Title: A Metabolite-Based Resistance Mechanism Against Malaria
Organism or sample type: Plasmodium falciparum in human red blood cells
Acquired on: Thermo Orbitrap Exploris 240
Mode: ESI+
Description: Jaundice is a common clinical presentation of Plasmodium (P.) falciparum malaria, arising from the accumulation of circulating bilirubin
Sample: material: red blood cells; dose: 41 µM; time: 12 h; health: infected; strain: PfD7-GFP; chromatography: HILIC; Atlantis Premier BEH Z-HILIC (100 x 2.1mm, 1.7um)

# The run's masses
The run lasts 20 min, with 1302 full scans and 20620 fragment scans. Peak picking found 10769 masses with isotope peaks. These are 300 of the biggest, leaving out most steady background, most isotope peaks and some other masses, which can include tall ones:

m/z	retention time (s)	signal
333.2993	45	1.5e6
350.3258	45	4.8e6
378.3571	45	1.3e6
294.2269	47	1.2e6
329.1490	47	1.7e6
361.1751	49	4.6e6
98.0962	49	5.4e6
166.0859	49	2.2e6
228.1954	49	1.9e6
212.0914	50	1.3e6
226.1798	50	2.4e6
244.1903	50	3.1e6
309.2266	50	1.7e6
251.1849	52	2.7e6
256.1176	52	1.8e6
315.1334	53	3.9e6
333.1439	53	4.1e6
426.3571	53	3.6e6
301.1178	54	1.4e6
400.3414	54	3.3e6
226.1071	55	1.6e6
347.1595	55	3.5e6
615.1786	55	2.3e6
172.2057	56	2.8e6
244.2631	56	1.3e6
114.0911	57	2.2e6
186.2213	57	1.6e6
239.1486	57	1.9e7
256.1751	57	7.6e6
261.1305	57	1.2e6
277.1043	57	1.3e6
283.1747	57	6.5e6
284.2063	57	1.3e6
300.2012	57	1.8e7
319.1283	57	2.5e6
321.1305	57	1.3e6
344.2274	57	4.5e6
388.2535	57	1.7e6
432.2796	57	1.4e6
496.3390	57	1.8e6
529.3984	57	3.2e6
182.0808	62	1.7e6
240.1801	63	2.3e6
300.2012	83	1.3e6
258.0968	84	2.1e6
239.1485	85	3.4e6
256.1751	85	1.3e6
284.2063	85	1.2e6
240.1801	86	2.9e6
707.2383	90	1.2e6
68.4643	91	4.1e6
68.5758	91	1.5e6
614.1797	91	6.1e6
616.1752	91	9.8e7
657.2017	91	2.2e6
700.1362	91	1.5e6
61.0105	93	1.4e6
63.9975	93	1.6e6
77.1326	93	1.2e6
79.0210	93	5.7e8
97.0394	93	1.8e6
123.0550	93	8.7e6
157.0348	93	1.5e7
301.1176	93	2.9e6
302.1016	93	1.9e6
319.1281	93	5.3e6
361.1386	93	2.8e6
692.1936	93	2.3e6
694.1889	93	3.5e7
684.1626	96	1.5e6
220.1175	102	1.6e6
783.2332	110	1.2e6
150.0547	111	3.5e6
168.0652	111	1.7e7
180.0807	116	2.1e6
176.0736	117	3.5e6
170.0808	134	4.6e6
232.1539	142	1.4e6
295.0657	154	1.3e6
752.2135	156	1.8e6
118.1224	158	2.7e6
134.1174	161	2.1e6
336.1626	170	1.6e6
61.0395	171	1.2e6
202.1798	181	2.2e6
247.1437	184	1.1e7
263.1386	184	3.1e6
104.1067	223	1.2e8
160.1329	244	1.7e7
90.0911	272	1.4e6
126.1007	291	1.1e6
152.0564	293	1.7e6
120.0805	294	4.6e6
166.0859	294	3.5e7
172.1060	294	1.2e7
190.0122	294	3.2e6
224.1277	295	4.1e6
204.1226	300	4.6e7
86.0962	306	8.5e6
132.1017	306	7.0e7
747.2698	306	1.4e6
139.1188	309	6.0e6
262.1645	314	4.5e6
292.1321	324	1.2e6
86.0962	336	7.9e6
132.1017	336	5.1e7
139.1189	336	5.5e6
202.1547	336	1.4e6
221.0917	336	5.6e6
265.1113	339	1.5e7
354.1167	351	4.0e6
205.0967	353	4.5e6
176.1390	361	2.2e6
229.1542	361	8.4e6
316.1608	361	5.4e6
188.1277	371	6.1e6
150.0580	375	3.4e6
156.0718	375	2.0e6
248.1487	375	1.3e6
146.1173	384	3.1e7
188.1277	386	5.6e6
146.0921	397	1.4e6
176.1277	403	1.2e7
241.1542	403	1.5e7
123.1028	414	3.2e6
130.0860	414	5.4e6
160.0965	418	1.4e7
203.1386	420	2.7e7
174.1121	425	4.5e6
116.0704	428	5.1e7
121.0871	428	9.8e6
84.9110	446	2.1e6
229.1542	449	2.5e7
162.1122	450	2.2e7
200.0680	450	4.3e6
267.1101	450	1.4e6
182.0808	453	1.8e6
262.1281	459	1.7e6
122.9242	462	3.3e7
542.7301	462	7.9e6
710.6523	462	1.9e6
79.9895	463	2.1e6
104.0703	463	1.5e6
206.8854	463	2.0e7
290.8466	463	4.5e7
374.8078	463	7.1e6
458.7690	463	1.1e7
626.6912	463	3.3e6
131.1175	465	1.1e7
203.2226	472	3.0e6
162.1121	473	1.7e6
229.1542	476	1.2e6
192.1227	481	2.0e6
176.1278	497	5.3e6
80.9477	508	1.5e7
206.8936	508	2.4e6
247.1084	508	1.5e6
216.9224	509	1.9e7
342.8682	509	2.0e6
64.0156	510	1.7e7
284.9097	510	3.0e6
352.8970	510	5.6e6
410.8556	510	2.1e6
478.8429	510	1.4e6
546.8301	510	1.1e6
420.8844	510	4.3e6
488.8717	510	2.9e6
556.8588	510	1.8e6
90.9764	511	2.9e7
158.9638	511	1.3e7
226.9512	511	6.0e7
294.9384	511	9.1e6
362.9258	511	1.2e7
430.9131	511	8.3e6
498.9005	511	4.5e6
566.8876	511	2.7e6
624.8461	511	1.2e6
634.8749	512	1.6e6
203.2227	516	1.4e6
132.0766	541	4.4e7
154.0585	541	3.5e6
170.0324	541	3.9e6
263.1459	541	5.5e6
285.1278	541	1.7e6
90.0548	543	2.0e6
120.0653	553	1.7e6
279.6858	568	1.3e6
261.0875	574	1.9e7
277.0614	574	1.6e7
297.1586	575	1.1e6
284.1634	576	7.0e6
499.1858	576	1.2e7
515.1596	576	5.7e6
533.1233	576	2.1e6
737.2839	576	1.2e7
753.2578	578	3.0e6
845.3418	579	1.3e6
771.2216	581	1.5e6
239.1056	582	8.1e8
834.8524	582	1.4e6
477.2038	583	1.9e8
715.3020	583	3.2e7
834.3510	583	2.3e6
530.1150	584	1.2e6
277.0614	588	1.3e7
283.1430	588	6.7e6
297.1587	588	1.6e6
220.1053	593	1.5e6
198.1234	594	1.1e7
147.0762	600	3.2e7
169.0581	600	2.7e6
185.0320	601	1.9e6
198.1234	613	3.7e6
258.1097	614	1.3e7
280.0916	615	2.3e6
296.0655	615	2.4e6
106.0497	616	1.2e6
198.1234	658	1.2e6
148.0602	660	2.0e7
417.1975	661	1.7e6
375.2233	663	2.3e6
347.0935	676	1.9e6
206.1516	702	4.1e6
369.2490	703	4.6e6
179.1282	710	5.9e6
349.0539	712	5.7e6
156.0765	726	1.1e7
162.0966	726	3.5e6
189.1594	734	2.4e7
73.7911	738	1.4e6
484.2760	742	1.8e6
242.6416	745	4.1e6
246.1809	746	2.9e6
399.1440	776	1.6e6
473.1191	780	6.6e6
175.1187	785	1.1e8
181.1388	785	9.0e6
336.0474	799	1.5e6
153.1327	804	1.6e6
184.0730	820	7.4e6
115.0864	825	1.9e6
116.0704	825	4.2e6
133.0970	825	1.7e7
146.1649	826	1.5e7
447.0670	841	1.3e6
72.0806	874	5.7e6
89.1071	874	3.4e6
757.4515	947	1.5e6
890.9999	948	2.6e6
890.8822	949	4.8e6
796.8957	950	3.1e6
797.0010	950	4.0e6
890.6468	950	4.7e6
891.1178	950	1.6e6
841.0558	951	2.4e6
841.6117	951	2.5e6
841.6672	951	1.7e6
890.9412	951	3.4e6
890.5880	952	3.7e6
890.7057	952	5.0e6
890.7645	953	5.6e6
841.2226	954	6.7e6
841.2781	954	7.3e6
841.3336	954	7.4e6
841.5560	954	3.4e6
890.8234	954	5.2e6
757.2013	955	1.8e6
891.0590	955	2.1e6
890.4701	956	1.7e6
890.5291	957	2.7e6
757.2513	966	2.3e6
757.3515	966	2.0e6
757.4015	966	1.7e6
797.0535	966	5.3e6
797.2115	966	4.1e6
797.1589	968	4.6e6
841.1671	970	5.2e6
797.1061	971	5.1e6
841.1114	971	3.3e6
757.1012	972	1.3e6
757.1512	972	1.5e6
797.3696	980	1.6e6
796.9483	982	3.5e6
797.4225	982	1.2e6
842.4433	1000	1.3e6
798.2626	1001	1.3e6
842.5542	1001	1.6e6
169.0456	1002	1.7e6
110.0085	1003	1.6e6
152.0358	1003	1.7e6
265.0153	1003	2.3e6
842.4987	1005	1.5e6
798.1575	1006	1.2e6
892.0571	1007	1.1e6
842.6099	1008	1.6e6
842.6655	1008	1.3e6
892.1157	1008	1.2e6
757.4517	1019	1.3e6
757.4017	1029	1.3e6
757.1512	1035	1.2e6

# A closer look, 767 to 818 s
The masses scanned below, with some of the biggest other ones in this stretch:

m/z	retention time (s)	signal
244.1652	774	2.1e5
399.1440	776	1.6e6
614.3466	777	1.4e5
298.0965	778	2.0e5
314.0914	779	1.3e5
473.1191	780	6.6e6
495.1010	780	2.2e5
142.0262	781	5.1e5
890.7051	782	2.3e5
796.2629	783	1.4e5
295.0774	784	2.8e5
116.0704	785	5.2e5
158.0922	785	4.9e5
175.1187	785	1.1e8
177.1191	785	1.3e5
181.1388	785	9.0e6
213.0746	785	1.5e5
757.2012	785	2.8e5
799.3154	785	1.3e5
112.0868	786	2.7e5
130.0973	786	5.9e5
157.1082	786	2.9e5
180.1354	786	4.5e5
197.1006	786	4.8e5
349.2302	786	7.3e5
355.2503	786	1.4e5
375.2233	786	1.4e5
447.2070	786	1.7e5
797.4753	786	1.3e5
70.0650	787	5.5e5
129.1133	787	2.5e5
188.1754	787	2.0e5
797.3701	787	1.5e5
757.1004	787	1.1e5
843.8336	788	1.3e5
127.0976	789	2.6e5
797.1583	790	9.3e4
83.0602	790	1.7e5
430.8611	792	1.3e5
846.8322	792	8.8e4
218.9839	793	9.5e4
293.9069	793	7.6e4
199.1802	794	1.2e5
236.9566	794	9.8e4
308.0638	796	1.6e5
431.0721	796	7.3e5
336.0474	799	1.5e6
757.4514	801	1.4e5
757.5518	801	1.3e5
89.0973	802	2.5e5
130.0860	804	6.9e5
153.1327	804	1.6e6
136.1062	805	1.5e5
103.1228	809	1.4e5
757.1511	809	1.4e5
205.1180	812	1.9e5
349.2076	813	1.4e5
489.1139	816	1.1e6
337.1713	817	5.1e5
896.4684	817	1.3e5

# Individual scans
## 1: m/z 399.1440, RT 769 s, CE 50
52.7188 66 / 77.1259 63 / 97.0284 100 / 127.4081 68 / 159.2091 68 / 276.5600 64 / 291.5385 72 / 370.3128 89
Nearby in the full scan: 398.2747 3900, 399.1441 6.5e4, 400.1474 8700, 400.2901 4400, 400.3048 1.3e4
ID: Likely S-adenosyl-L-methionine, C[S+](CCC(N)C(=O)O)CC1OC(n2cnc3c(N)ncnc32)C(O)C1O (C15H23N6O5S, [M]+). Some main peaks are unassigned, so the spectrum may be mixed.

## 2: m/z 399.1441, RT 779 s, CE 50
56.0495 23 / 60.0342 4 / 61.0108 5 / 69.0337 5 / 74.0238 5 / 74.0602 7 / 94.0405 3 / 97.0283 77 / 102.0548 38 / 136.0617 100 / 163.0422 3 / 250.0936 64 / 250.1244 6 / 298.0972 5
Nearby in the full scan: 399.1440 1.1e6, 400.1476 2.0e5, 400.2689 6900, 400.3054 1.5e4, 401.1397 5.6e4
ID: C15H22N6O5S, seen as [M+H]+. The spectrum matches S-adenosyl-L-methionine, C[S+](CCC(N)C(=O)[O-])CC1OC(n2cnc3c(N)ncnc32)C(O)C1O (MSI level 2). Compound class: Nucleosides, nucleotides, and analogues > 5-deoxyribonucleosides.
Annotated peaks: 298.0972 = C11H16N5O3S+ | 250.0936 = C10H12N5O3+ from *CC1OC(n2cnc3c(N)ncnc32)C(O)C1O | 163.0422 = C6H11O3S+ | 136.0617 = C5H6N5+ protonated adenine | 102.0548 = C4H8NO2+ | 97.0283 = C5H5O2+ | 74.0602 = C3H8NO+ | 74.0238 = C2H4NO2+ | 69.0337 = C4H5O+ | 61.0108 = C2H5S+ | 56.0495 = C3H6N+

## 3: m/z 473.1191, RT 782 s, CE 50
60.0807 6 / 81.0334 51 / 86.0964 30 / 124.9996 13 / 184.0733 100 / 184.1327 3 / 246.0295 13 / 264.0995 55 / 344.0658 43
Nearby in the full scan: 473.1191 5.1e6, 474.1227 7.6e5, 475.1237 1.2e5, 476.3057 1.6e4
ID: Ion C14H27N4O10P2+, likely [M+H]+ of C14H26N4O10P2; structure open. Estimated probability 0.78. Class: Organooxygen compounds.
Possible structures for C14H26N4O10P2 [M+H]+ (probability): C[N+](C)(C)CCOP(=O)(O)OP(=O)([O-])OCC1OC(n2ccc(N)nc2=O)CC1O, p=0.31 | not listed, p=0.69
Annotated peaks: 344.0658 = C10H20NO8P2+ | 264.0995 = C10H19NO5P+ | 184.0733 = C5H15NO4P+ | 124.9996 = C2H6O4P+ | 86.0964 = C5H12N+ | 81.0334 = C5H5O+ | 60.0807 = C3H10N+

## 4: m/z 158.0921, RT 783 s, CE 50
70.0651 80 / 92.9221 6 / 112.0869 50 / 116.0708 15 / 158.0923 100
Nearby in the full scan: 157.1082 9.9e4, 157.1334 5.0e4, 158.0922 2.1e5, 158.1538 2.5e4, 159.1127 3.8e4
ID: Ion C6H12N3O2+, likely [M+H]+ of C6H11N3O2; structure open. Estimated probability 0.96. Class: Carboxylic acids and derivatives.
Possible structures for C6H11N3O2 [M+H]+ (probability): 2-amino-5-(cyanoamino)pentanoic acid, N#CNCCCC(N)C(=O)O, p=0.30 | NC1=NCCCC(C(=O)O)N1, p=0.23 | 2-amino-2-(propyliminomethylimino)acetic acid, CCCN=CN=C(N)C(=O)O, p=0.04 | not listed, p=0.43
Annotated peaks: 158.0923 = C6H12N3O2+ (precursor) | 116.0708 = C5H10NO2+ (CH2N2 lost) | 112.0869 = C5H10N3+ (CH2O2 lost) | 70.0651 = C4H8N+ (C2H4N2O2 lost)

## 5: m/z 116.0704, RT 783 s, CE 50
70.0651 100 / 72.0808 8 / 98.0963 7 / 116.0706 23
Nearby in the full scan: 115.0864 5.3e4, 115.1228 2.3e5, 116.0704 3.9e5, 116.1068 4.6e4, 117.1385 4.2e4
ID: Elutes with scan 4, which has this ion among its fragments, so it may be a piece formed before the scan. Without that clue: The ion is C5H10NO2+. Estimated probability 1.00. Class: Carboxylic acids and derivatives. May be an in-source fragment.
Annotated peaks: 116.0706 = C5H10NO2+ (precursor) | 72.0808 = C4H10N+ (CO2 lost) | 70.0651 = C4H8N+ (CH2O2 lost)

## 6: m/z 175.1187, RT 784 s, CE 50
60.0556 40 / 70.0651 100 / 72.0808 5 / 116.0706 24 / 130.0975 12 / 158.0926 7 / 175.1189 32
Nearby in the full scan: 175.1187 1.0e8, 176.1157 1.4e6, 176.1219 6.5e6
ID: [M+H]+ of Arginine (C6H14N4O2); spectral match. N=C(N)NCCCC(N)C(=O)O. (Carboxylic acids and derivatives).
Annotated peaks: 175.1189 = C6H15N4O2+ (precursor) | 158.0926 = C6H12N3O2+ (NH3 lost) | 130.0975 = C5H12N3O+ (CH3NO lost) | 116.0706 = C5H10NO2+ from *CCCC(N)C(=O)O | 72.0808 = C4H10N+ | 70.0651 = C4H8N+

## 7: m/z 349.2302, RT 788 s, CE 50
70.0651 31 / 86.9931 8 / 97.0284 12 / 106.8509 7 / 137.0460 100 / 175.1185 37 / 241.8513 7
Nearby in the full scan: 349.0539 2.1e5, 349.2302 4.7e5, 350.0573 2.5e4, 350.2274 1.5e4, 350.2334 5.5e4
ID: Elutes with scan 6, and together they fit one molecule, C6H14N4O2, as [M+H]+ there and [2M+H]+ here. That would make the ion C12H29N8O4+.
Annotated peaks: 175.1185 = C6H15N4O2+ | 137.0460 = C5H5N4O+ | 97.0284 = C5H5O2+ | 70.0651 = C4H8N+

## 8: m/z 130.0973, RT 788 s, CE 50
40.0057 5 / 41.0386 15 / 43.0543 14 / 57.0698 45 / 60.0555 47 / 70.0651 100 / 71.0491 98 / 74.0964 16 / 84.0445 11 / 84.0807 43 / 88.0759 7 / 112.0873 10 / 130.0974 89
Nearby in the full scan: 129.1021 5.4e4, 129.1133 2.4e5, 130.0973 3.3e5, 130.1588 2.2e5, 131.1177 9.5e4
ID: Appears at about the same time as scan 6, whose fragments include this mass, so it may be a piece broken off in the ion source. From this scan alone: The ion is C5H12N3O+. May be an in-source fragment. Estimated probability 0.99.
Annotated peaks: 130.0974 = C5H12N3O+ (precursor) | 112.0873 = C5H10N3+ (H2O lost) | 88.0759 = C4H10NO+ (CH2N2 lost) | 84.0445 = C4H6NO+ (CH6N2 lost) | 74.0964 = C4H12N+ (CN2O lost) | 71.0491 = C4H7O+ (CH5N3 lost) | 70.0651 = C4H8N+ (CH4N2O lost) | 57.0698 = C4H9+ (CH3N3O lost) | 43.0543 = C3H7+ (C2H5N3O lost) | 41.0386 = C3H5+ (C2H7N3O lost)

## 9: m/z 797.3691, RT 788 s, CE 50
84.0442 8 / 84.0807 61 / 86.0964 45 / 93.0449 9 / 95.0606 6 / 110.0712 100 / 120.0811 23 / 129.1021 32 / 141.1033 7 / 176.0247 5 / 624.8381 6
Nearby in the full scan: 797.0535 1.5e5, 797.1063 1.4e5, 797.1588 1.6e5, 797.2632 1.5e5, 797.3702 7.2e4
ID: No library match. No confident formula. Low-mass fragments fit 129.1021 C6H13N2O+, 120.0811 C8H10N+, 110.0712 C5H8N3+, 95.0606 C5H7N2+, 93.0449 C5H5N2+, 86.0964 C5H12N+, 84.0807 C5H10N+, 84.0442 C4H6NO+. Possible markers: 120.0811 (phenylalanine immonium), 110.0712 (histidine immonium), 86.0964 (leucine or isoleucine immonium). The spectrum may be mixed.

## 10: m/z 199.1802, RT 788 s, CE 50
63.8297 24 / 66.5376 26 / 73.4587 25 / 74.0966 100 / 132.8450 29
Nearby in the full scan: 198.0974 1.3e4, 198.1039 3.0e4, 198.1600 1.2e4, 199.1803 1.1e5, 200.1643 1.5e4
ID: The ion is C11H23N2O+. A better scan would help confirm this. Some main peaks are unassigned, so the spectrum may be mixed.

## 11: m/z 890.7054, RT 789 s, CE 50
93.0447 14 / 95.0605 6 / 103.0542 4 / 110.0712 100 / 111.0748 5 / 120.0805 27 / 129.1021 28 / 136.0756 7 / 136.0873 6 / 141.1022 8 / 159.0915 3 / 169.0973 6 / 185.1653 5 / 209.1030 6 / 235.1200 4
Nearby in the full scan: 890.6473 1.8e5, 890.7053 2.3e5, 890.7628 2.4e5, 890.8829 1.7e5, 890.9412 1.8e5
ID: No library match. No confident formula. Low-mass fragments fit 169.0973 C8H13N2O2+, 141.1022 C7H13N2O+, 136.0756 C8H10NO+, 129.1021 C6H13N2O+, 120.0805 C8H10N+, 110.0712 C5H8N3+, 95.0605 C5H7N2+, 93.0447 C5H5N2+. Possible markers: 120.0805 (phenylalanine immonium), 110.0712 (histidine immonium). The spectrum may be mixed.

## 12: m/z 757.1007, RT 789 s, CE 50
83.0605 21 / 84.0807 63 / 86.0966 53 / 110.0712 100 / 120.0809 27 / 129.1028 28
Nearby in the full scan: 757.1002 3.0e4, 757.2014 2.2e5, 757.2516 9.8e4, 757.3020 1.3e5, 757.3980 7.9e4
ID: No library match. No confident formula. Low-mass fragments fit 120.0809 C8H10N+, 110.0712 C5H8N3+, 86.0966 C5H12N+, 84.0807 C5H10N+, 83.0605 C4H7N2+. Possible markers: 120.0809 (phenylalanine immonium), 110.0712 (histidine immonium), 86.0966 (leucine or isoleucine immonium). The spectrum may be mixed.

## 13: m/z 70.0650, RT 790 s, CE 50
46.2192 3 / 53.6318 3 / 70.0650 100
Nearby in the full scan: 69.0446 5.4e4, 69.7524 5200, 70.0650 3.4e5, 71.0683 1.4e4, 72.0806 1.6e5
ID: Elutes with scan 6, whose fragments include this mass, so it may be a piece formed before the scan. Without that clue: Tentative composition C4H8N+. A better scan would help confirm this.

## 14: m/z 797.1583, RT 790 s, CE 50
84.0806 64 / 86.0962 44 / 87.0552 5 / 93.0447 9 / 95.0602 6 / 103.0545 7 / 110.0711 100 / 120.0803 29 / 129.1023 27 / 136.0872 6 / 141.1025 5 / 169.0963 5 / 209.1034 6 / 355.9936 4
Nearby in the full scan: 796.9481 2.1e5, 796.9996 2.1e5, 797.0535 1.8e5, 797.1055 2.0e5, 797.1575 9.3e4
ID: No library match. No confident formula. Low-mass fragments fit 141.1025 C7H13N2O+, 136.0872 C7H10N3+, 129.1023 C6H13N2O+, 120.0803 C8H10N+, 110.0711 C5H8N3+, 103.0545 C8H7+, 95.0602 C5H7N2+, 93.0447 C5H5N2+, 86.0962 C5H12N+, 84.0806 C5H10N+. Possible markers: 120.0803 (phenylalanine immonium), 110.0711 (histidine immonium), 86.0962 (leucine or isoleucine immonium). The spectrum may be mixed.

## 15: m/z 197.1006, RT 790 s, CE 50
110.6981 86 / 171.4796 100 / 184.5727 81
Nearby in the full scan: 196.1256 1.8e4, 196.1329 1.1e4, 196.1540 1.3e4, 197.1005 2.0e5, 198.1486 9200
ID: Appears at about the same time as scan 6, and the two masses fit one molecule, C6H14N4O2, as [M+H]+ there and [M+Na]+ here. The ion is then C6H14N4NaO2+.

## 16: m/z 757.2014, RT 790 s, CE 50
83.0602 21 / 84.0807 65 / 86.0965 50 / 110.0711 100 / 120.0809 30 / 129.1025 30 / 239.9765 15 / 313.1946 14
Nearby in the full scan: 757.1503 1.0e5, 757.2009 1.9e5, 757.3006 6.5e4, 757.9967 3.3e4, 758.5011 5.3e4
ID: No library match. No confident formula. Low-mass fragments fit 129.1025 C6H13N2O+, 120.0809 C8H10N+, 110.0711 C5H8N3+, 86.0965 C5H12N+, 84.0807 C5H10N+, 83.0602 C4H7N2+. Possible markers: 120.0809 (phenylalanine immonium), 110.0711 (histidine immonium), 86.0965 (leucine or isoleucine immonium). The spectrum may be mixed.

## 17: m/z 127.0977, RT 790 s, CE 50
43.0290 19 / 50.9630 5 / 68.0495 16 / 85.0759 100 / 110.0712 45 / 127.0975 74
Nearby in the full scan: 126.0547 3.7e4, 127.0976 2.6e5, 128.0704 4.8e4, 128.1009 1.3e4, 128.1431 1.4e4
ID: Ion C5H11N4+, likely [M+H]+ of C5H10N4; structure open. Estimated probability 0.86. Class: Organonitrogen compounds.
Possible structures for C5H10N4 [M+H]+ (probability): 2-(3-cyanopropyl)guanidine, N#CCCCN=C(N)N, p=0.49 | 5,6-dihydro-1H-pyridazine-2-carboximidamide, N=C(N)N1C=CCCN1, p=0.04 | not listed, p=0.47
Annotated peaks: 127.0975 = C5H11N4+ (precursor) | 110.0712 = C5H8N3+ (NH3 lost) | 85.0759 = C4H9N2+ (CH2N2 lost) | 68.0495 = C4H6N+ (CH5N3 lost)

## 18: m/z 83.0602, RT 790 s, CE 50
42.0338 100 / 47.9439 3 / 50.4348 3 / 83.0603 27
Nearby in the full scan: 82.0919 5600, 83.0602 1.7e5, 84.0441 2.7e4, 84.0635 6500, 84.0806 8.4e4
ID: The ion is C4H7N2+. A better scan would help confirm this. Estimated probability 0.98.
Annotated peaks: 83.0603 = C4H7N2+ (precursor) | 42.0338 = C2H4N+ (C2H3N lost)

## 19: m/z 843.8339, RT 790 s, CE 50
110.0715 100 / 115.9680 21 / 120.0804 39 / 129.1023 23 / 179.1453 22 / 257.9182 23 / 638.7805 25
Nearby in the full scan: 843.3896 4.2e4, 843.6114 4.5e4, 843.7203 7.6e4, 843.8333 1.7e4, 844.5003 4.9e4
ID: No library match. No confident formula. Low-mass fragments fit 129.1023 C6H13N2O+, 120.0804 C8H10N+, 110.0715 C5H8N3+. Possible markers: 120.0804 (phenylalanine immonium), 110.0715 (histidine immonium). The spectrum may be mixed.

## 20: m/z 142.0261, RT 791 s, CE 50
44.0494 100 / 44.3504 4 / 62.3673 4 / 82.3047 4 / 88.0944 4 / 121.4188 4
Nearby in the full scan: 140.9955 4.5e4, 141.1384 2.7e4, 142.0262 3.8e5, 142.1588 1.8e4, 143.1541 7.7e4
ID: The ion is C2H9NO4P+. A better scan would help confirm this. Estimated probability 0.98.
Possible structures for C2H8NO4P [M+H]+ (probability): Ethanolamine phosphate, NCCOP(=O)(O)O, p=0.14 | not listed, p=0.86
Annotated peaks: 44.0494 = C2H6N+ (H3PO4 lost)

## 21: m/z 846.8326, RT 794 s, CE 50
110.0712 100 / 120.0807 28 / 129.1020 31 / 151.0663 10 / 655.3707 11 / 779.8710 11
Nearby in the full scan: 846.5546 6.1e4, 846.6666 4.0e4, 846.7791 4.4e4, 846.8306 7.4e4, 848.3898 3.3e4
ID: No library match. No confident formula. Low-mass fragments fit 129.1020 C6H13N2O+, 120.0807 C8H10N+, 110.0712 C5H8N3+. Possible markers: 120.0807 (phenylalanine immonium), 110.0712 (histidine immonium). The spectrum may be mixed.

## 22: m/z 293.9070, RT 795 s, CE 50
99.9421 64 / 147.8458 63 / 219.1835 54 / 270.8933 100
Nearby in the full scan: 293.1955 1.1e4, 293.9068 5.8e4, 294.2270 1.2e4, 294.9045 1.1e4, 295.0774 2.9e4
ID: Reads as inorganic or metal-containing ion. Estimated probability 0.65.

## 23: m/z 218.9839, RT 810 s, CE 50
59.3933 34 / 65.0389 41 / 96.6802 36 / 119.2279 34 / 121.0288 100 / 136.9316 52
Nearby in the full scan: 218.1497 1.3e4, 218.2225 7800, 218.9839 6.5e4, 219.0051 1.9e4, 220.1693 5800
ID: Reads as inorganic or metal-containing ion. A better scan would help confirm this. Estimated probability 0.78.

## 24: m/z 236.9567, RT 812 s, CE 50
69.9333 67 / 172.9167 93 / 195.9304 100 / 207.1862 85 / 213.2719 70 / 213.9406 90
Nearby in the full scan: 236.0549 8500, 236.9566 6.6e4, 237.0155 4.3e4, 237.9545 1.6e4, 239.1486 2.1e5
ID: Reads as inorganic or metal-containing ion. Estimated probability 0.65.

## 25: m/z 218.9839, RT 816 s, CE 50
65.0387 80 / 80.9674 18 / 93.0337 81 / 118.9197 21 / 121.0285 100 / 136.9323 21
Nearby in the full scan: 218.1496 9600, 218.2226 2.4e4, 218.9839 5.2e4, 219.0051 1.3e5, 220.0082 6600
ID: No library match. No confident formula. The spectrum may be mixed.

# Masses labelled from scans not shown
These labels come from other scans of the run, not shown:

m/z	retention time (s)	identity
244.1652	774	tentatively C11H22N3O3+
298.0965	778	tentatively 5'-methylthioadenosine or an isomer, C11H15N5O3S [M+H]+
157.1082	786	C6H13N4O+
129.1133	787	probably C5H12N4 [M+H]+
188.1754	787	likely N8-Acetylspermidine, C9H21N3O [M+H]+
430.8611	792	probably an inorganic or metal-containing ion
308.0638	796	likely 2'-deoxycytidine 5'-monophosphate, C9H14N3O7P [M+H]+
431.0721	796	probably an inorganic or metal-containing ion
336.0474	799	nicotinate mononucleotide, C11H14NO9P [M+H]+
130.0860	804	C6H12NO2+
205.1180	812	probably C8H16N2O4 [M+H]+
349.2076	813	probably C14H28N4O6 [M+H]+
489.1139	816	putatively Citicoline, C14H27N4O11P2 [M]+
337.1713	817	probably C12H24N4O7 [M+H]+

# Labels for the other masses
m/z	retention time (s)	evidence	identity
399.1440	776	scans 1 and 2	likely S-adenosyl-L-methionine, C15H23N6O5S [M]+ (the spectrum may be mixed)
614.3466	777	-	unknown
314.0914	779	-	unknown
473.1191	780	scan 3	probably C14H26N4O10P2 [M+H]+
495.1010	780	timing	probably [M+Na]+ of the molecule that gives 473.1191 (C14H26N4O10P2)
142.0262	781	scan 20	probably C2H9NO4P+
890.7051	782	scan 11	unknown
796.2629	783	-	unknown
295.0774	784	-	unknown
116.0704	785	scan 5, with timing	C5H10NO2+, probably an in-source fragment of the molecule that gives 175.1187 (putatively Arginine)
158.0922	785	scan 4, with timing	probably [M+H-NH3]+ of the molecule that gives 175.1187 (putatively Arginine)
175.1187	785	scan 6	putatively Arginine, C6H14N4O2 [M+H]+
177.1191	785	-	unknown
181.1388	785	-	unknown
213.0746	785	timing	probably [M+K]+ of the molecule that gives 175.1187 (putatively Arginine)
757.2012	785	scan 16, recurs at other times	unknown (perhaps background, or a peak's tail)
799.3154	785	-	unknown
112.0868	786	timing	probably [M+H-NH3]+ of the molecule that gives 129.1133 (C5H12N4)
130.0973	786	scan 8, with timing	C5H12N3O+, probably an in-source fragment of the molecule that gives 175.1187 (putatively Arginine)
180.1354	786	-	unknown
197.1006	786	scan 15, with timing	probably [M+Na]+ of the molecule that gives 175.1187 (putatively Arginine)
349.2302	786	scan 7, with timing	probably [2M+H]+ of the molecule that gives 175.1187 (putatively Arginine)
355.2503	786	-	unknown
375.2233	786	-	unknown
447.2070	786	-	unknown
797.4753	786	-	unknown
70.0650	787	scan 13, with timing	C4H8N+, probably an in-source fragment of the molecule that gives 175.1187 (putatively Arginine)
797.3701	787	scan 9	unknown
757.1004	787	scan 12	unknown
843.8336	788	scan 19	unknown
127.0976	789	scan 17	probably C5H10N4 [M+H]+
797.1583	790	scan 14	unknown
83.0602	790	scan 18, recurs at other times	probably C4H7N2+ (perhaps background, or a peak's tail)
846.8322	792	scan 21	unknown
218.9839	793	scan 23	probably an inorganic or metal-containing ion
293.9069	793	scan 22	probably an inorganic or metal-containing ion
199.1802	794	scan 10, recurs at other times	probably C11H23N2O+ (the spectrum may be mixed) (perhaps background, or a peak's tail)
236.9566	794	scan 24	probably an inorganic or metal-containing ion
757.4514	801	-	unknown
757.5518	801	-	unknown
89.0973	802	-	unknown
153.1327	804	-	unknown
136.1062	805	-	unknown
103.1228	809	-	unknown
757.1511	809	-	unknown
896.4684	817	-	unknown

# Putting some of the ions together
- At 780 s, 2 masses probably come from one molecule, C14H26N4O10P2: 473.1191 [M+H]+ and 495.1010 [M+Na]+.
- At 785 s, 8 masses probably come from one molecule, putatively Arginine (C6H14N4O2): 175.1187 [M+H]+, 197.1006 [M+Na]+, 213.0746 [M+K]+, 349.2302 [2M+H]+, 158.0922 [M+H-NH3]+, 70.0650 fragment, 116.0704 fragment and 130.0973 fragment.
- At 787 s, 2 masses probably come from one molecule, C5H12N4: 129.1133 [M+H]+ and 112.0868 [M+H-NH3]+.